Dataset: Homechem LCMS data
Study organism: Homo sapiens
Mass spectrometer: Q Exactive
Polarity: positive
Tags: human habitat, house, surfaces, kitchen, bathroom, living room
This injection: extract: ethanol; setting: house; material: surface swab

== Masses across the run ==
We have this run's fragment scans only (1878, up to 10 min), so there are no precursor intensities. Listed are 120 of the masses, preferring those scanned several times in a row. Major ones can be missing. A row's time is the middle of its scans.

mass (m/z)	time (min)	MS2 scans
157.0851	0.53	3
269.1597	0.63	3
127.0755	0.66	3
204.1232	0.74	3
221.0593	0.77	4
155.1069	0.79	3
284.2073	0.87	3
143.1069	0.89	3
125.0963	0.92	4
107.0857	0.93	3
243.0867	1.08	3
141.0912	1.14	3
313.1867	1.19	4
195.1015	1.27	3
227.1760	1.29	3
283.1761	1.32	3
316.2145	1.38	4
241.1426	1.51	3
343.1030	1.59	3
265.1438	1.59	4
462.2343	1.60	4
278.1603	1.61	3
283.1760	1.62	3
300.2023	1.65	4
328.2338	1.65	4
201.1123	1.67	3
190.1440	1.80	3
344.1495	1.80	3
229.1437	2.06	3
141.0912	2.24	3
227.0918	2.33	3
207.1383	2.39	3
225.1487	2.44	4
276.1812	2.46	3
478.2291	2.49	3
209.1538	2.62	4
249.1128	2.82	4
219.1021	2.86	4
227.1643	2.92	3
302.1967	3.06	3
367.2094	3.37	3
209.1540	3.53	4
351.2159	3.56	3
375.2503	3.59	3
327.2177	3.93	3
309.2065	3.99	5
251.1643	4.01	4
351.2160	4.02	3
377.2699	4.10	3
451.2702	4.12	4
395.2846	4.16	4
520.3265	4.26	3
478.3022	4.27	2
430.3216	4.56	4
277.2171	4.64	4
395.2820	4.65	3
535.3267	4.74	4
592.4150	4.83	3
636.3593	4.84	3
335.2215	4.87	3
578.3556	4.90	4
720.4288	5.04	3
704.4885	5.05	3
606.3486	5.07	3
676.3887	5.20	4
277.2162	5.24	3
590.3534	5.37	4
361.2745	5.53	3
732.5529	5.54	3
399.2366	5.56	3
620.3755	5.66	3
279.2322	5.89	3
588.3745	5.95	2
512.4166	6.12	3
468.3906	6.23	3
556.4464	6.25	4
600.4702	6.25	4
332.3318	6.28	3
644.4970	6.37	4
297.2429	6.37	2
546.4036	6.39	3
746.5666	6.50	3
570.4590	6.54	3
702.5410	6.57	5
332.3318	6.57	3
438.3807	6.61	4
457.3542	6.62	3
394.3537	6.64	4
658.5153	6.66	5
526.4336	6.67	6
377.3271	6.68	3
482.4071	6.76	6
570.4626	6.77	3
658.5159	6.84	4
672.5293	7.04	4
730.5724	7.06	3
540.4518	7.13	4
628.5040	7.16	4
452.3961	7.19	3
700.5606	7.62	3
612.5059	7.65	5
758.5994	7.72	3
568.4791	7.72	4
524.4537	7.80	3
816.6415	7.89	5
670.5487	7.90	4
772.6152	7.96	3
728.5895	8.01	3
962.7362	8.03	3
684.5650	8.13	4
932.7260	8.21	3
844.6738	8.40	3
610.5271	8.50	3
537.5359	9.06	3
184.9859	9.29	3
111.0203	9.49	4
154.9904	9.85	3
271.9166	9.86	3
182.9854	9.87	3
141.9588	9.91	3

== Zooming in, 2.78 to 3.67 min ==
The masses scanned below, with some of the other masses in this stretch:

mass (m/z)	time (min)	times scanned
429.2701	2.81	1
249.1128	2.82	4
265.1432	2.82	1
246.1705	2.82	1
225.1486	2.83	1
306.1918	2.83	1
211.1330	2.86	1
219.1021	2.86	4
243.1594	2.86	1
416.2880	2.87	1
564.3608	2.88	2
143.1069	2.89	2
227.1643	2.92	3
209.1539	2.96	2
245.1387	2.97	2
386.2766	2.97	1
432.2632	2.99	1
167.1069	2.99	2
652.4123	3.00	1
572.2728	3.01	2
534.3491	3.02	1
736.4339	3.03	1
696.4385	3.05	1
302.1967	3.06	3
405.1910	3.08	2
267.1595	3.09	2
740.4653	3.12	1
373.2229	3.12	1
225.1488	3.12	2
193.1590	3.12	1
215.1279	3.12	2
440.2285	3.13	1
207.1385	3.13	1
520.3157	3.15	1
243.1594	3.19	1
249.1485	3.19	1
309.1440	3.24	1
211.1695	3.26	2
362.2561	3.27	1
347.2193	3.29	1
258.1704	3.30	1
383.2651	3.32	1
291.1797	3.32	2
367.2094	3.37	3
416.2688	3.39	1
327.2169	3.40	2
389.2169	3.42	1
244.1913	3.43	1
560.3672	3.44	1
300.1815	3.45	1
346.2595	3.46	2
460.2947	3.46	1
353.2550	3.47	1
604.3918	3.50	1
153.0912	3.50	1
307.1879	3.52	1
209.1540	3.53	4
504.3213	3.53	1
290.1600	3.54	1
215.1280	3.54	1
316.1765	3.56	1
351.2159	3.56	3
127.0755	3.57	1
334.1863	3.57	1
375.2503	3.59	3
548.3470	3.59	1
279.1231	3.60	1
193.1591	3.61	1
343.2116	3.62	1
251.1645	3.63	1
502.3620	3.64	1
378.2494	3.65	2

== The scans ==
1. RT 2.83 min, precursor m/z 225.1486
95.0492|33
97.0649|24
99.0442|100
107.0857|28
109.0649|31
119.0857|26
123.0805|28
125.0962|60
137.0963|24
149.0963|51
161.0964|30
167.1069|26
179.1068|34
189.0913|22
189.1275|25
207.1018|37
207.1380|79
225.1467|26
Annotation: Composition C13H21O3+; not identified further. Confidence 1.00.
Peak assignments: 225.1467 = C13H21O3+ (precursor); 207.1380 = C13H19O2+; 189.1275 = C13H17O+; 179.1068 = C11H15O2+; 167.1069 = C10H15O2+; 161.0964 = C11H13O+; 149.0963 = C10H13O+; 137.0963 = C9H13O+; 125.0962 = C8H13O+; 123.0805 = C8H11O+; 119.0857 = C9H11+; 109.0649 = C7H9O+; 107.0857 = C8H11+; 99.0442 = C5H7O2+; 97.0649 = C6H9O+; 95.0492 = C6H7O+

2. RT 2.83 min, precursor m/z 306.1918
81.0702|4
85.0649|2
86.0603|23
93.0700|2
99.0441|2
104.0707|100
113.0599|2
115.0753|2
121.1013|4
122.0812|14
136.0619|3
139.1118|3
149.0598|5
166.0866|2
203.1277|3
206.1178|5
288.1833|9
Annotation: Ion C14H28NO6+, likely [M+H]+ of C14H27NO6; structure open. Confidence 0.96. Likely class: Fatty Acyls.
Candidates for C14H27NO6 [M+H]+, with the chance of each: 10-[bis(2-hydroxyethyl)amino]oxy-10-oxodecanoic acid, O=C(O)CCCCCCCCC(=O)ON(CCO)CCO (0.13); O=C(O)CCCCCCCCC(=O)NC(CO)(CO)CO (in silico) (0.10); something else (0.77)
Peak assignments: 206.1178 = C12H16NO2+; 149.0598 = C9H9O2+; 122.0812 = C4H12NO3+; 104.0707 = C4H10NO2+; 86.0603 = C4H8NO+

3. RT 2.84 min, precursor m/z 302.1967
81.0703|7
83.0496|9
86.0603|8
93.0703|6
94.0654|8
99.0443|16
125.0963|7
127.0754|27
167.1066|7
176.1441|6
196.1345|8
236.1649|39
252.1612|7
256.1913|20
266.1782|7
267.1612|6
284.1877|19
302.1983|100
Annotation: Ion C15H28NO5+, likely [M+H]+ of C15H27NO5; structure open. Confidence 0.81.
Peak assignments: 302.1983 = C15H28NO5+ (precursor); 256.1913 = C14H26NO3+; 236.1649 = C14H22NO2+; 176.1441 = C12H18N+; 167.1066 = C10H15O2+; 127.0754 = C7H11O2+; 125.0963 = C8H13O+; 99.0443 = C5H7O2+; 94.0654 = C6H8N+; 93.0703 = C7H9+; 86.0603 = C4H8NO+; 83.0496 = C5H7O+; 81.0703 = C6H9+

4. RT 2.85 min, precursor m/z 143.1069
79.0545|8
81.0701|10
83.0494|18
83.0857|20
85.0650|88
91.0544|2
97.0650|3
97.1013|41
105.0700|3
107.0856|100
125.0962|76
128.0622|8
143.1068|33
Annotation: Composition C8H15O2+; not identified further. Confidence 1.00.
Peak assignments: 143.1068 = C8H15O2+ (precursor); 125.0962 = C8H13O+; 107.0856 = C8H11+; 97.1013 = C7H13+; 85.0650 = C5H9O+; 83.0857 = C6H11+; 83.0494 = C5H7O+; 81.0701 = C6H9+; 79.0545 = C6H7+

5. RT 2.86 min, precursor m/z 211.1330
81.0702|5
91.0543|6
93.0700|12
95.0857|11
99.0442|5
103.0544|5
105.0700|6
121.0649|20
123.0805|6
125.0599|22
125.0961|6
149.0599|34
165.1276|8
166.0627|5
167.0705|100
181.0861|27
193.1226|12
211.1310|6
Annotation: Composition C12H19O3+; not identified further. Confidence 1.00.
Peak assignments: 211.1310 = C12H19O3+ (precursor); 193.1226 = C12H17O2+; 181.0861 = C10H13O3+; 167.0705 = C9H11O3+; 165.1276 = C11H17O+; 149.0599 = C9H9O2+; 125.0961 = C8H13O+; 125.0599 = C7H9O2+; 123.0805 = C8H11O+; 121.0649 = C8H9O+; 105.0700 = C8H9+; 103.0544 = C8H7+; 99.0442 = C5H7O2+; 95.0857 = C7H11+; 93.0700 = C7H9+; 91.0543 = C7H7+; 81.0702 = C6H9+

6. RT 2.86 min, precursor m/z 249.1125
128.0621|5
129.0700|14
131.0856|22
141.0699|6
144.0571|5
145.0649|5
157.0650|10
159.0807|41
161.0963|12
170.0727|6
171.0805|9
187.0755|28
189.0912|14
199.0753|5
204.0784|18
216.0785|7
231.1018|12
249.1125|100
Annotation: Composition C14H17O4+; not identified further. Confidence 1.00.
Peak assignments: 249.1125 = C14H17O4+ (precursor); 231.1018 = C14H15O3+; 216.0785 = C13H12O3+•; 204.0784 = C12H12O3+•; 199.0753 = C13H11O2+; 189.0912 = C12H13O2+; 187.0755 = C12H11O2+; 171.0805 = C12H11O+; 170.0727 = C12H10O+•; 161.0963 = C11H13O+; 159.0807 = C11H11O+; 157.0650 = C11H9O+; 145.0649 = C10H9O+; 144.0571 = C10H8O+•; 141.0699 = C11H9+; 131.0856 = C10H11+; 129.0700 = C10H9+; 128.0621 = C10H8+•

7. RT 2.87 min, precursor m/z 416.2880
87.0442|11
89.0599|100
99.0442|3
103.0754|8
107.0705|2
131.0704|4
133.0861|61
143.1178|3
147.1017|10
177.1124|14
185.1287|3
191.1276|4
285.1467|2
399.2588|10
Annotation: Ion C18H42NO9+, likely [M+NH4]+ of C18H38O9; structure open. Confidence 0.97. Likely class: Organooxygen compounds.
Candidates for C18H38O9 [M+NH4]+, with the chance of each: CC(O)COC(C)COCCOCCOCCOCCOCCOCCO (in silico) (0.13); COCCOCCOCCOCCOCCOCCOCCOCCCO (0.05); COCCOCCOCCOCCOCCOCCOCCOCCOC (0.05); CC(CO)OCC(C)OCCOCCOCCOCCOCCOCCO (in silico) (0.03); something else (0.74)
Peak assignments: 399.2588 = C18H39O9+; 191.1276 = C9H19O4+; 177.1124 = C8H17O4+; 147.1017 = C7H15O3+; 133.0861 = C6H13O3+; 131.0704 = C6H11O3+; 103.0754 = C5H11O2+; 89.0599 = C4H9O2+; 87.0442 = C4H7O2+

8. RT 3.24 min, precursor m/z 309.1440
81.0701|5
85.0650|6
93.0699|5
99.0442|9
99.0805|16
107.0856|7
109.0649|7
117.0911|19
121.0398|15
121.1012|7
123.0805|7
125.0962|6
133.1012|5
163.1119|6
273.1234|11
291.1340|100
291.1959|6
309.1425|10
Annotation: Ion C15H21N2O5+, likely [M+H]+ of C15H20N2O5; structure open. Confidence 0.91.
Peak assignments: 309.1425 = C15H21N2O5+ (precursor); 291.1340 = C15H19N2O4+; 273.1234 = C15H17N2O3+; 163.1119 = C11H15O+; 133.1012 = C10H13+; 125.0962 = C8H13O+; 123.0805 = C8H11O+; 121.1012 = C9H13+; 121.0398 = C6H5N2O+; 117.0911 = C6H13O2+; 109.0649 = C7H9O+; 107.0856 = C8H11+; 99.0805 = C6H11O+; 99.0442 = C5H7O2+; 93.0699 = C7H9+; 85.0650 = C5H9O+; 81.0701 = C6H9+

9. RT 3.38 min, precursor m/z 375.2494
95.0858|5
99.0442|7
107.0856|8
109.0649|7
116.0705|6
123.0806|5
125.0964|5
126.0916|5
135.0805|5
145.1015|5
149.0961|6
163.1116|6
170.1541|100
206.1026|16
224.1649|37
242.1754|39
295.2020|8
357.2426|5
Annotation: Tentatively CCCCCCCC(=O)NCCN(CCOCCC(=O)O)CCC(=O)O (C18H34N2O6, [M+H]+). Confidence 0.61.
Candidates for C18H34N2O6 [M+H]+, with the chance of each: CCCCCCCC(=O)NCCN(CCOCCC(=O)O)CCC(=O)O (0.61); something else (0.39)
Peak assignments: 295.2020 = C16H27N2O3+; 242.1754 = C13H24NO3+; 224.1649 = C13H22NO2+; 206.1026 = C8H16NO5+; 170.1541 = C10H20NO+; 163.1116 = C11H15O+; 149.0961 = C10H13O+; 145.1015 = C11H13+; 135.0805 = C9H11O+; 126.0916 = C7H12NO+; 125.0964 = C8H13O+; 123.0806 = C8H11O+; 116.0705 = C5H10NO2+; 109.0649 = C7H9O+; 107.0856 = C8H11+; 99.0442 = C5H7O2+; 95.0858 = C7H11+

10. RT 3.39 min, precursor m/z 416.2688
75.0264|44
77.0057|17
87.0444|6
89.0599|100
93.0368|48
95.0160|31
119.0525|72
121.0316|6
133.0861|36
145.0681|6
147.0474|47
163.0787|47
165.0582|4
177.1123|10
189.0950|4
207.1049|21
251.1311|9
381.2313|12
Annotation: Neutral losses: H2O + NH3 to 381.2313. Fragments with one fitting formula: 133.0861 C6H13O3+, 89.0599 C4H9O2+, 87.0444 C4H7O2+. Possible markers: 133.0861 (polyethylene glycol unit), 89.0599 (polyethylene glycol unit).

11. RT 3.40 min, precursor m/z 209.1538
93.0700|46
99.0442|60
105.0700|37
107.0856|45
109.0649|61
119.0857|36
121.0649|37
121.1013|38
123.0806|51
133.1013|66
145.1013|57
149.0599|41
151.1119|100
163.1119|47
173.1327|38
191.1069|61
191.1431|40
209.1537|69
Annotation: Ion C13H21O2+, likely [M+H]+ of C13H20O2; structure open. Confidence 0.77.
Peak assignments: 209.1537 = C13H21O2+ (precursor); 191.1431 = C13H19O+; 173.1327 = C13H17+; 163.1119 = C11H15O+; 151.1119 = C10H15O+; 145.1013 = C11H13+; 133.1013 = C10H13+; 123.0806 = C8H11O+; 121.1013 = C9H13+; 121.0649 = C8H9O+; 119.0857 = C9H11+; 109.0649 = C7H9O+; 107.0856 = C8H11+; 105.0700 = C8H9+; 99.0442 = C5H7O2+; 93.0700 = C7H9+

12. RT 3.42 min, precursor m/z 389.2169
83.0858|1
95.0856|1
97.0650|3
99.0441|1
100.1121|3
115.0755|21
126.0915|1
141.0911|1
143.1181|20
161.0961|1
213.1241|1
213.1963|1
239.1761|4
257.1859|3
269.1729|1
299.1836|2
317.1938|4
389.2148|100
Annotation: Fragments with one fitting formula: 143.1181 C7H15N2O+, 126.0915 C7H12NO+, 115.0755 C6H11O2+, 100.1121 C6H14N+, 99.0441 C5H7O2+, 97.0650 C6H9O+, 83.0858 C6H11+.

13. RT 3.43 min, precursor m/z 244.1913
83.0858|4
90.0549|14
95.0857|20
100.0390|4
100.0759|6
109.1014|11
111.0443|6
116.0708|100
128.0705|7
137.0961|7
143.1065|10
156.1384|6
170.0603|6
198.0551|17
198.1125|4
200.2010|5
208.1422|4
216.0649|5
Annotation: Ion C13H26NO3+, likely [M+H]+ of C13H25NO3; structure open. Confidence 0.75.
Candidates for C13H25NO3 [M+H]+, with the chance of each: Val-C8:0, CCCCCCCC(=O)NC(C(=O)O)C(C)C (0.06); Ala-C10:0, CCCCCCCCCC(=O)NC(C)C(=O)O (0.04); something else (0.90)
Peak assignments: 200.2010 = C12H26NO+; 156.1384 = C9H18NO+; 143.1065 = C8H15O2+; 128.0705 = C6H10NO2+; 116.0708 = C5H10NO2+; 111.0443 = C6H7O2+; 109.1014 = C8H13+; 100.0759 = C5H10NO+; 95.0857 = C7H11+; 90.0549 = C3H8NO2+; 83.0858 = C6H11+

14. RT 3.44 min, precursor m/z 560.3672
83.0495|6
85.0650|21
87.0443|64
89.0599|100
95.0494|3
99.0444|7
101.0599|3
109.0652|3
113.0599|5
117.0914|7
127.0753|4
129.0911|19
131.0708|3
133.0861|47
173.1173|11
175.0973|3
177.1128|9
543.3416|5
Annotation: Ion C25H54NO12+, likely [M+NH4]+ of C25H50O12; structure open. Confidence 0.94. Likely class: Organooxygen compounds.
Candidates for C25H50O12 [M+NH4]+, with the chance of each: C=CCOCCOCCOCCOCCOCCOCCOCCOCCOCCOCCOCCO (0.44); CC(C)(C)OC(=O)CCOCCOCCOCCOCCOCCOCCOCCOCCOCCO (0.05); C=C(C)OCCOCCOCCOCCOCCOCCOCCOCCOCCOCCOCCO (in silico) (0.03); something else (0.48)
Peak assignments: 177.1128 = C8H17O4+; 173.1173 = C9H17O3+; 133.0861 = C6H13O3+; 129.0911 = C7H13O2+; 127.0753 = C7H11O2+; 117.0914 = C6H13O2+; 113.0599 = C6H9O2+; 99.0444 = C5H7O2+; 89.0599 = C4H9O2+; 87.0443 = C4H7O2+; 85.0650 = C5H9O+; 83.0495 = C5H7O+

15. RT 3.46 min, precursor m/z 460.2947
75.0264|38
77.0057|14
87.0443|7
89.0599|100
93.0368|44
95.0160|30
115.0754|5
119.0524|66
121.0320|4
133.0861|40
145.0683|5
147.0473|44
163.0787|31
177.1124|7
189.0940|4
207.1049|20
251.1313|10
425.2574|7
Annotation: Fragments with one fitting formula: 133.0861 C6H13O3+, 89.0599 C4H9O2+, 87.0443 C4H7O2+. Possible markers: 133.0861 (polyethylene glycol unit), 89.0599 (polyethylene glycol unit).

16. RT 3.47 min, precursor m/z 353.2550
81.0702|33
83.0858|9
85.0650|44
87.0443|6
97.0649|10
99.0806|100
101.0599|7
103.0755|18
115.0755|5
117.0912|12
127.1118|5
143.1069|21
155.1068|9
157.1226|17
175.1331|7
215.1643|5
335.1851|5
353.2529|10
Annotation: Ion C17H37O7+, likely [M+H]+ of C17H36O7; structure open. This scan alone may not settle the call. Confidence 0.75.
Peak assignments: 353.2529 = C17H37O7+ (precursor); 175.1331 = C9H19O3+; 157.1226 = C9H17O2+; 155.1068 = C9H15O2+; 143.1069 = C8H15O2+; 127.1118 = C8H15O+; 117.0912 = C6H13O2+; 115.0755 = C6H11O2+; 103.0755 = C5H11O2+; 101.0599 = C5H9O2+; 99.0806 = C6H11O+; 97.0649 = C6H9O+; 87.0443 = C4H7O2+; 85.0650 = C5H9O+; 83.0858 = C6H11+; 81.0702 = C6H9+

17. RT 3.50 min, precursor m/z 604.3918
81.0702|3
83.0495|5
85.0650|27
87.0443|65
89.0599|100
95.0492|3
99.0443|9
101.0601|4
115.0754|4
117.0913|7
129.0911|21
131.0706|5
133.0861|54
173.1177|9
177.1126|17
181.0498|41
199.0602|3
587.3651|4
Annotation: Tentatively C=CCOCCOCCOCCOCCOCCOCCOCCOCCOCCOCCOCCOCCO (C27H54O13, [M+NH4]+). Confidence 0.54. Likely class: Organooxygen compounds.
Candidates for C27H54O13 [M+NH4]+, with the chance of each: C=CCOCCOCCOCCOCCOCCOCCOCCOCCOCCOCCOCCOCCO (0.54); something else (0.46)
Peak assignments: 587.3651 = C27H55O13+; 181.0498 = C9H9O4+; 177.1126 = C8H17O4+; 173.1177 = C9H17O3+; 133.0861 = C6H13O3+; 131.0706 = C6H11O3+; 129.0911 = C7H13O2+; 117.0913 = C6H13O2+; 115.0754 = C6H11O2+; 101.0601 = C5H9O2+; 99.0443 = C5H7O2+; 89.0599 = C4H9O2+; 87.0443 = C4H7O2+; 85.0650 = C5H9O+; 83.0495 = C5H7O+

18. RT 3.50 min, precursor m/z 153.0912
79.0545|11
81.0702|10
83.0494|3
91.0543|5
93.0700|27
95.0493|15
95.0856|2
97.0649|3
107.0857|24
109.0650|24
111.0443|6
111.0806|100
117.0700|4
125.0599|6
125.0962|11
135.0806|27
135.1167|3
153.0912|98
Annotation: Composition C9H13O2+; not identified further. Confidence 1.00.
Peak assignments: 153.0912 = C9H13O2+ (precursor); 135.0806 = C9H11O+; 125.0962 = C8H13O+; 125.0599 = C7H9O2+; 111.0806 = C7H11O+; 111.0443 = C6H7O2+; 109.0650 = C7H9O+; 107.0857 = C8H11+; 95.0493 = C6H7O+; 93.0700 = C7H9+; 91.0543 = C7H7+; 81.0702 = C6H9+; 79.0545 = C6H7+

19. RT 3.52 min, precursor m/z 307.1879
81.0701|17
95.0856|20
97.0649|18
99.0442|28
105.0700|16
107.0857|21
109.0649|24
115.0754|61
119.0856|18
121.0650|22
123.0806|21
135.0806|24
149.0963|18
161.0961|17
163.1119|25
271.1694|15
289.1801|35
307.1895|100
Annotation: Tentative composition C16H28NaO4+. The call may need more than this one scan. Confidence 0.62.
Peak assignments: 307.1895 = C16H28NaO4+ (precursor); 163.1119 = C11H15O+; 161.0961 = C11H13O+; 149.0963 = C10H13O+; 135.0806 = C9H11O+; 123.0806 = C8H11O+; 121.0650 = C8H9O+; 119.0856 = C9H11+; 115.0754 = C6H11O2+; 109.0649 = C7H9O+; 107.0857 = C8H11+; 105.0700 = C8H9+; 99.0442 = C5H7O2+; 97.0649 = C6H9O+; 95.0856 = C7H11+; 81.0701 = C6H9+

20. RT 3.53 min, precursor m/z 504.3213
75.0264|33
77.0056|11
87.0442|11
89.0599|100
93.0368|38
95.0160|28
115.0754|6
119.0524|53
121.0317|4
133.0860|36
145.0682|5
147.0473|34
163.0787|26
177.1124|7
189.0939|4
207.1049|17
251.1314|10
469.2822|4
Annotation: Fragments with one fitting formula: 133.0860 C6H13O3+, 115.0754 C6H11O2+, 89.0599 C4H9O2+, 87.0442 C4H7O2+. Possible markers: 133.0860 (polyethylene glycol unit), 89.0599 (polyethylene glycol unit).

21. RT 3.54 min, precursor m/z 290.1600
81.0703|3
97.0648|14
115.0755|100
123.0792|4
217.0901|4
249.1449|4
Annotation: Tentative composition C13H24NO6+. Confidence 0.80.
Peak assignments: 115.0755 = C6H11O2+; 97.0648 = C6H9O+

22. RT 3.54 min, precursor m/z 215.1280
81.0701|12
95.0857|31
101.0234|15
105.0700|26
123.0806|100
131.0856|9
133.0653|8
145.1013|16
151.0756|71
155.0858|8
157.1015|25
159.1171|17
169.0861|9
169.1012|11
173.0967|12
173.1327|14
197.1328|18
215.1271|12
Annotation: Ion C11H19O4+, likely [M+H]+ of C11H18O4; structure open. Confidence 0.94.
Peak assignments: 215.1271 = C11H19O4+ (precursor); 169.0861 = C9H13O3+; 151.0756 = C9H11O2+; 133.0653 = C9H9O+; 131.0856 = C10H11+; 123.0806 = C8H11O+; 105.0700 = C8H9+; 101.0234 = C4H5O3+; 95.0857 = C7H11+; 81.0701 = C6H9+

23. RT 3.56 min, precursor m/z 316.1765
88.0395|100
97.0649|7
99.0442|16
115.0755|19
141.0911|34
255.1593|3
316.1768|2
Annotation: Tentative formulas, best first: C15H26NO6+, score 0.82. Assuming C15H26NO6+: fragment formulas: 141.0911 C8H13O2+, 115.0755 C6H11O2+, 99.0442 C5H7O2+, 97.0649 C6H9O+, 88.0395 C3H6NO2+.

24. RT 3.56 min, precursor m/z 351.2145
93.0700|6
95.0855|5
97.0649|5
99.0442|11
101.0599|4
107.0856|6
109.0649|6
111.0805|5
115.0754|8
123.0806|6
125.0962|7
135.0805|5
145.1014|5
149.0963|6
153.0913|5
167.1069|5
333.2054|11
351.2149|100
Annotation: Ion C18H32NaO5+, likely [M+Na]+ of C18H32O5; structure open. This scan alone may not settle the call. Confidence 0.87.
Candidates for C18H32O5 [M+Na]+, with the chance of each: 12-(5-ethyloxolan-2-yl)-7,12-dihydroxydodec-9-enoic acid, CCC1CCC(C(O)CC=CCC(O)CCCCCC(=O)O)O1 (0.11); CCC(O)C1CC(O)C(CC=CCCCCCCCC(=O)O)O1 (0.04); something else (0.85)
Peak assignments: 351.2149 = C18H32NaO5+ (precursor); 333.2054 = C18H30NaO4+; 167.1069 = C10H15O2+; 153.0913 = C9H13O2+; 149.0963 = C10H13O+; 145.1014 = C11H13+; 135.0805 = C9H11O+; 125.0962 = C8H13O+; 123.0806 = C8H11O+; 115.0754 = C6H11O2+; 111.0805 = C7H11O+; 109.0649 = C7H9O+; 107.0856 = C8H11+; 101.0599 = C5H9O2+; 99.0442 = C5H7O2+; 97.0649 = C6H9O+; 95.0855 = C7H11+; 93.0700 = C7H9+

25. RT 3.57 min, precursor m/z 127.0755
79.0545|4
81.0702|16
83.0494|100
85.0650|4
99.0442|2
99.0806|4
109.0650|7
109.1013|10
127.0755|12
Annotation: Composition C7H11O2+; not identified further. Confidence 1.00.
Peak assignments: 127.0755 = C7H11O2+ (precursor); 109.0650 = C7H9O+; 85.0650 = C5H9O+; 83.0494 = C5H7O+; 81.0702 = C6H9+; 79.0545 = C6H7+

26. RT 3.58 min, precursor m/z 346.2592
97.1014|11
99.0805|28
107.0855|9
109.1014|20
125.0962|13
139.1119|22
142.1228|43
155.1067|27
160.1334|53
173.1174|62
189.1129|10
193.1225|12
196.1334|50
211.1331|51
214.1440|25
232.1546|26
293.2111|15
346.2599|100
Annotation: Ion C18H36NO5+, likely [M+H]+ of C18H35NO5; structure open. Confidence 0.89.
Peak assignments: 346.2599 = C18H36NO5+ (precursor); 293.2111 = C18H29O3+; 232.1546 = C11H22NO4+; 214.1440 = C11H20NO3+; 189.1129 = C9H17O4+; 173.1174 = C9H17O3+; 160.1334 = C8H18NO2+; 155.1067 = C9H15O2+; 142.1228 = C8H16NO+; 139.1119 = C9H15O+; 125.0962 = C8H13O+; 109.1014 = C8H13+; 107.0855 = C8H11+; 99.0805 = C6H11O+; 97.1014 = C7H13+

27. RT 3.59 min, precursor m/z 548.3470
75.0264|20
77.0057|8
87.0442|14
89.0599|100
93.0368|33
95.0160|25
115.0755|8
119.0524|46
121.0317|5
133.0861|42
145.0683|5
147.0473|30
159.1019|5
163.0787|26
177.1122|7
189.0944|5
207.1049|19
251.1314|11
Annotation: Fragments with one fitting formula: 133.0861 C6H13O3+, 115.0755 C6H11O2+, 89.0599 C4H9O2+, 87.0442 C4H7O2+. Possible markers: 133.0861 (polyethylene glycol unit), 89.0599 (polyethylene glycol unit).

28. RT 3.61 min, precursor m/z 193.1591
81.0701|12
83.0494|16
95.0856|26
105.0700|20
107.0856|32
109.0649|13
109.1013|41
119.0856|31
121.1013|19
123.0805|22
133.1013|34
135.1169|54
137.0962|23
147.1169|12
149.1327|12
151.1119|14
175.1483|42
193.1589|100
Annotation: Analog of b-Caryophyllene oxide (C=C1CCC2OC2(C)CCC2C1CC2(C)C); mass difference -28.0313, -C2H4. Formula C13H20O, [M+H]+. The formula is firmer than the structure.
Peak assignments: 193.1589 = C13H21O+ (precursor); 175.1483 = C13H19+; 151.1119 = C10H15O+; 149.1327 = C11H17+; 147.1169 = C11H15+; 137.0962 = C9H13O+; 135.1169 = C10H15+; 133.1013 = C10H13+; 123.0805 = C8H11O+; 121.1013 = C9H13+; 119.0856 = C9H11+; 109.1013 = C8H13+; 109.0649 = C7H9O+; 107.0856 = C8H11+; 105.0700 = C8H9+; 95.0856 = C7H11+; 83.0494 = C5H7O+; 81.0701 = C6H9+

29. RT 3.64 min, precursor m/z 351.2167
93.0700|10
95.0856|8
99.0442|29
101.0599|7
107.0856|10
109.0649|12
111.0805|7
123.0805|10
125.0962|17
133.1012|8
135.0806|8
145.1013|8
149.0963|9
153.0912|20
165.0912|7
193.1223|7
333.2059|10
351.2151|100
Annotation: Composition C20H31O5+; not identified further. Confidence 1.00.
Peak assignments: 351.2151 = C20H31O5+ (precursor); 333.2059 = C20H29O4+; 193.1223 = C12H17O2+; 165.0912 = C10H13O2+; 153.0912 = C9H13O2+; 149.0963 = C10H13O+; 145.1013 = C11H13+; 135.0806 = C9H11O+; 133.1012 = C10H13+; 125.0962 = C8H13O+; 123.0805 = C8H11O+; 111.0805 = C7H11O+; 109.0649 = C7H9O+; 107.0856 = C8H11+; 101.0599 = C5H9O2+; 99.0442 = C5H7O2+; 95.0856 = C7H11+; 93.0700 = C7H9+

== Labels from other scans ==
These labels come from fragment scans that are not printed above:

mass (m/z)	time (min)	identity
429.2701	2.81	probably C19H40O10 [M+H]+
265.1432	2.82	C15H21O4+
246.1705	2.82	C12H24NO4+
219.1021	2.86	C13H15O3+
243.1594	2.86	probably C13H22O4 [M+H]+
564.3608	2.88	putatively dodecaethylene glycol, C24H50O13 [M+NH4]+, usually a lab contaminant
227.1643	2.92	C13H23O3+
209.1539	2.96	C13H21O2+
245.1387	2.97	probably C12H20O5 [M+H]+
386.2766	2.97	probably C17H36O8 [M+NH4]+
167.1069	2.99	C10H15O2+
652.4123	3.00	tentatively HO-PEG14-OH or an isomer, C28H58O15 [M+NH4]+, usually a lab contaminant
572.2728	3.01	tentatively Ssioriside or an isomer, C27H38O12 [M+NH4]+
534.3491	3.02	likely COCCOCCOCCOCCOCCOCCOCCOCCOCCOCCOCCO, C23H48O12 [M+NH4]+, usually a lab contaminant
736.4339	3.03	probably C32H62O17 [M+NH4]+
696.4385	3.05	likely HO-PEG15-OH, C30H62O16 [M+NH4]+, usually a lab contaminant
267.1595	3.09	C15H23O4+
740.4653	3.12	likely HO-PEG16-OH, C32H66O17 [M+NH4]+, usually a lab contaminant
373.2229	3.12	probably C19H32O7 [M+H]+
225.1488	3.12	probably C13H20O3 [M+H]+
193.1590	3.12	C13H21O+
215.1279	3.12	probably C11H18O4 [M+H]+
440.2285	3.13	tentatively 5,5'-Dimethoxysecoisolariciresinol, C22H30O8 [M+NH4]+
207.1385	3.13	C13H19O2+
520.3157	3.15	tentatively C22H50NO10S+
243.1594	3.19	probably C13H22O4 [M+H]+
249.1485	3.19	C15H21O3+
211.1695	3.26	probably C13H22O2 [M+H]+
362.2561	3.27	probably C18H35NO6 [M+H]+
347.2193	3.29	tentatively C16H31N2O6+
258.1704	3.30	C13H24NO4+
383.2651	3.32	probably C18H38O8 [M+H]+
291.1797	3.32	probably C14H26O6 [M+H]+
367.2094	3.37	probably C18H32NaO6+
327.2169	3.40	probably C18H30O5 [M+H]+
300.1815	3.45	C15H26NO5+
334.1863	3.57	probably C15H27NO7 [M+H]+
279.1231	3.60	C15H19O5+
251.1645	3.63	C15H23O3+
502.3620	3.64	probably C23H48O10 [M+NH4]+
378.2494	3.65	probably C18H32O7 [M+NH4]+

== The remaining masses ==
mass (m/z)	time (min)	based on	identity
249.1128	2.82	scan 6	C14H17O4+
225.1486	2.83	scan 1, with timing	probably [M+H-H2O]+ of the molecule that gives 243.1594 (C13H22O4)
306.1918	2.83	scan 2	probably C14H27NO6 [M+H]+
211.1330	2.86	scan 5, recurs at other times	C12H19O3+ (perhaps background, or a peak's tail)
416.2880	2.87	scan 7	probably C18H38O9 [M+NH4]+, in a PEG-type series, so probably a contaminant
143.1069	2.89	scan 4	C8H15O2+
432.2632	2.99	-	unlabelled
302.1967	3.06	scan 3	probably C15H27NO5 [M+H]+
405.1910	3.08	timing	probably [M+H-H2O]+ of the molecule that gives 440.2285 (tentatively 5,5'-Dimethoxysecoisolariciresinol)
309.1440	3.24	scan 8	probably C15H20N2O5 [M+H]+
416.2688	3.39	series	probably an ethoxylated polymer, one of a series 44.026 Da apart in neutral mass
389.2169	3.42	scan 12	unlabelled
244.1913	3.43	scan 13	probably C13H25NO3 [M+H]+
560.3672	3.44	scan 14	probably C25H50O12 [M+NH4]+
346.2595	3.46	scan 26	probably C18H35NO5 [M+H]+
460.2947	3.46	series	probably an ethoxylated polymer, one of a series 44.026 Da apart in neutral mass
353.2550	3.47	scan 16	probably C17H36O7 [M+H]+
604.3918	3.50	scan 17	tentatively C=CCOCCOCCOCCOCCOCCOCCOCCOCCOCCOCCOCCOCCO, C27H54O13 [M+NH4]+, usually a lab contaminant
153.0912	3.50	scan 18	C9H13O2+
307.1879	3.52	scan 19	tentatively C16H28NaO4+
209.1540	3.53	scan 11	probably C13H20O2 [M+H]+
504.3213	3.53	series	probably an ethoxylated polymer, one of a series 44.026 Da apart in neutral mass
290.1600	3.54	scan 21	tentatively C13H24NO6+
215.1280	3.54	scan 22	probably C11H18O4 [M+H]+
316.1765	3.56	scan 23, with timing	probably [M+H-H2O]+ of the molecule that gives 334.1863 (C15H27NO7)
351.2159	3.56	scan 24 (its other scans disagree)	probably C18H32O5 [M+Na]+
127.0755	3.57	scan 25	C7H11O2+
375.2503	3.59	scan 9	tentatively CCCCCCCC(=O)NCCN(CCOCCC(=O)O)CCC(=O)O, C18H34N2O6 [M+H]+
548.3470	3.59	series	probably an ethoxylated polymer, one of a series 44.026 Da apart in neutral mass
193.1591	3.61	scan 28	probably C13H20O [M+H]+
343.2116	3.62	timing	probably [M+H-H2O]+ of the molecule that gives 378.2494 (C18H32O7)

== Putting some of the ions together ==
- At 2.86 min, 2 masses probably come from one molecule, C13H22O4: 243.1594 [M+H]+ and 225.1486 [M+H-H2O]+.
- At 3.13 min, 2 masses probably come from one molecule, tentatively 5,5'-Dimethoxysecoisolariciresinol (C22H30O8): 440.2285 [M+NH4]+ and 405.1910 [M+H-H2O]+.
- At 3.57 min, 2 masses probably come from one molecule, C15H27NO7: 334.1863 [M+H]+ and 316.1765 [M+H-H2O]+.
- At 3.65 min, 2 masses probably come from one molecule, C18H32O7: 378.2494 [M+NH4]+ and 343.2116 [M+H-H2O]+.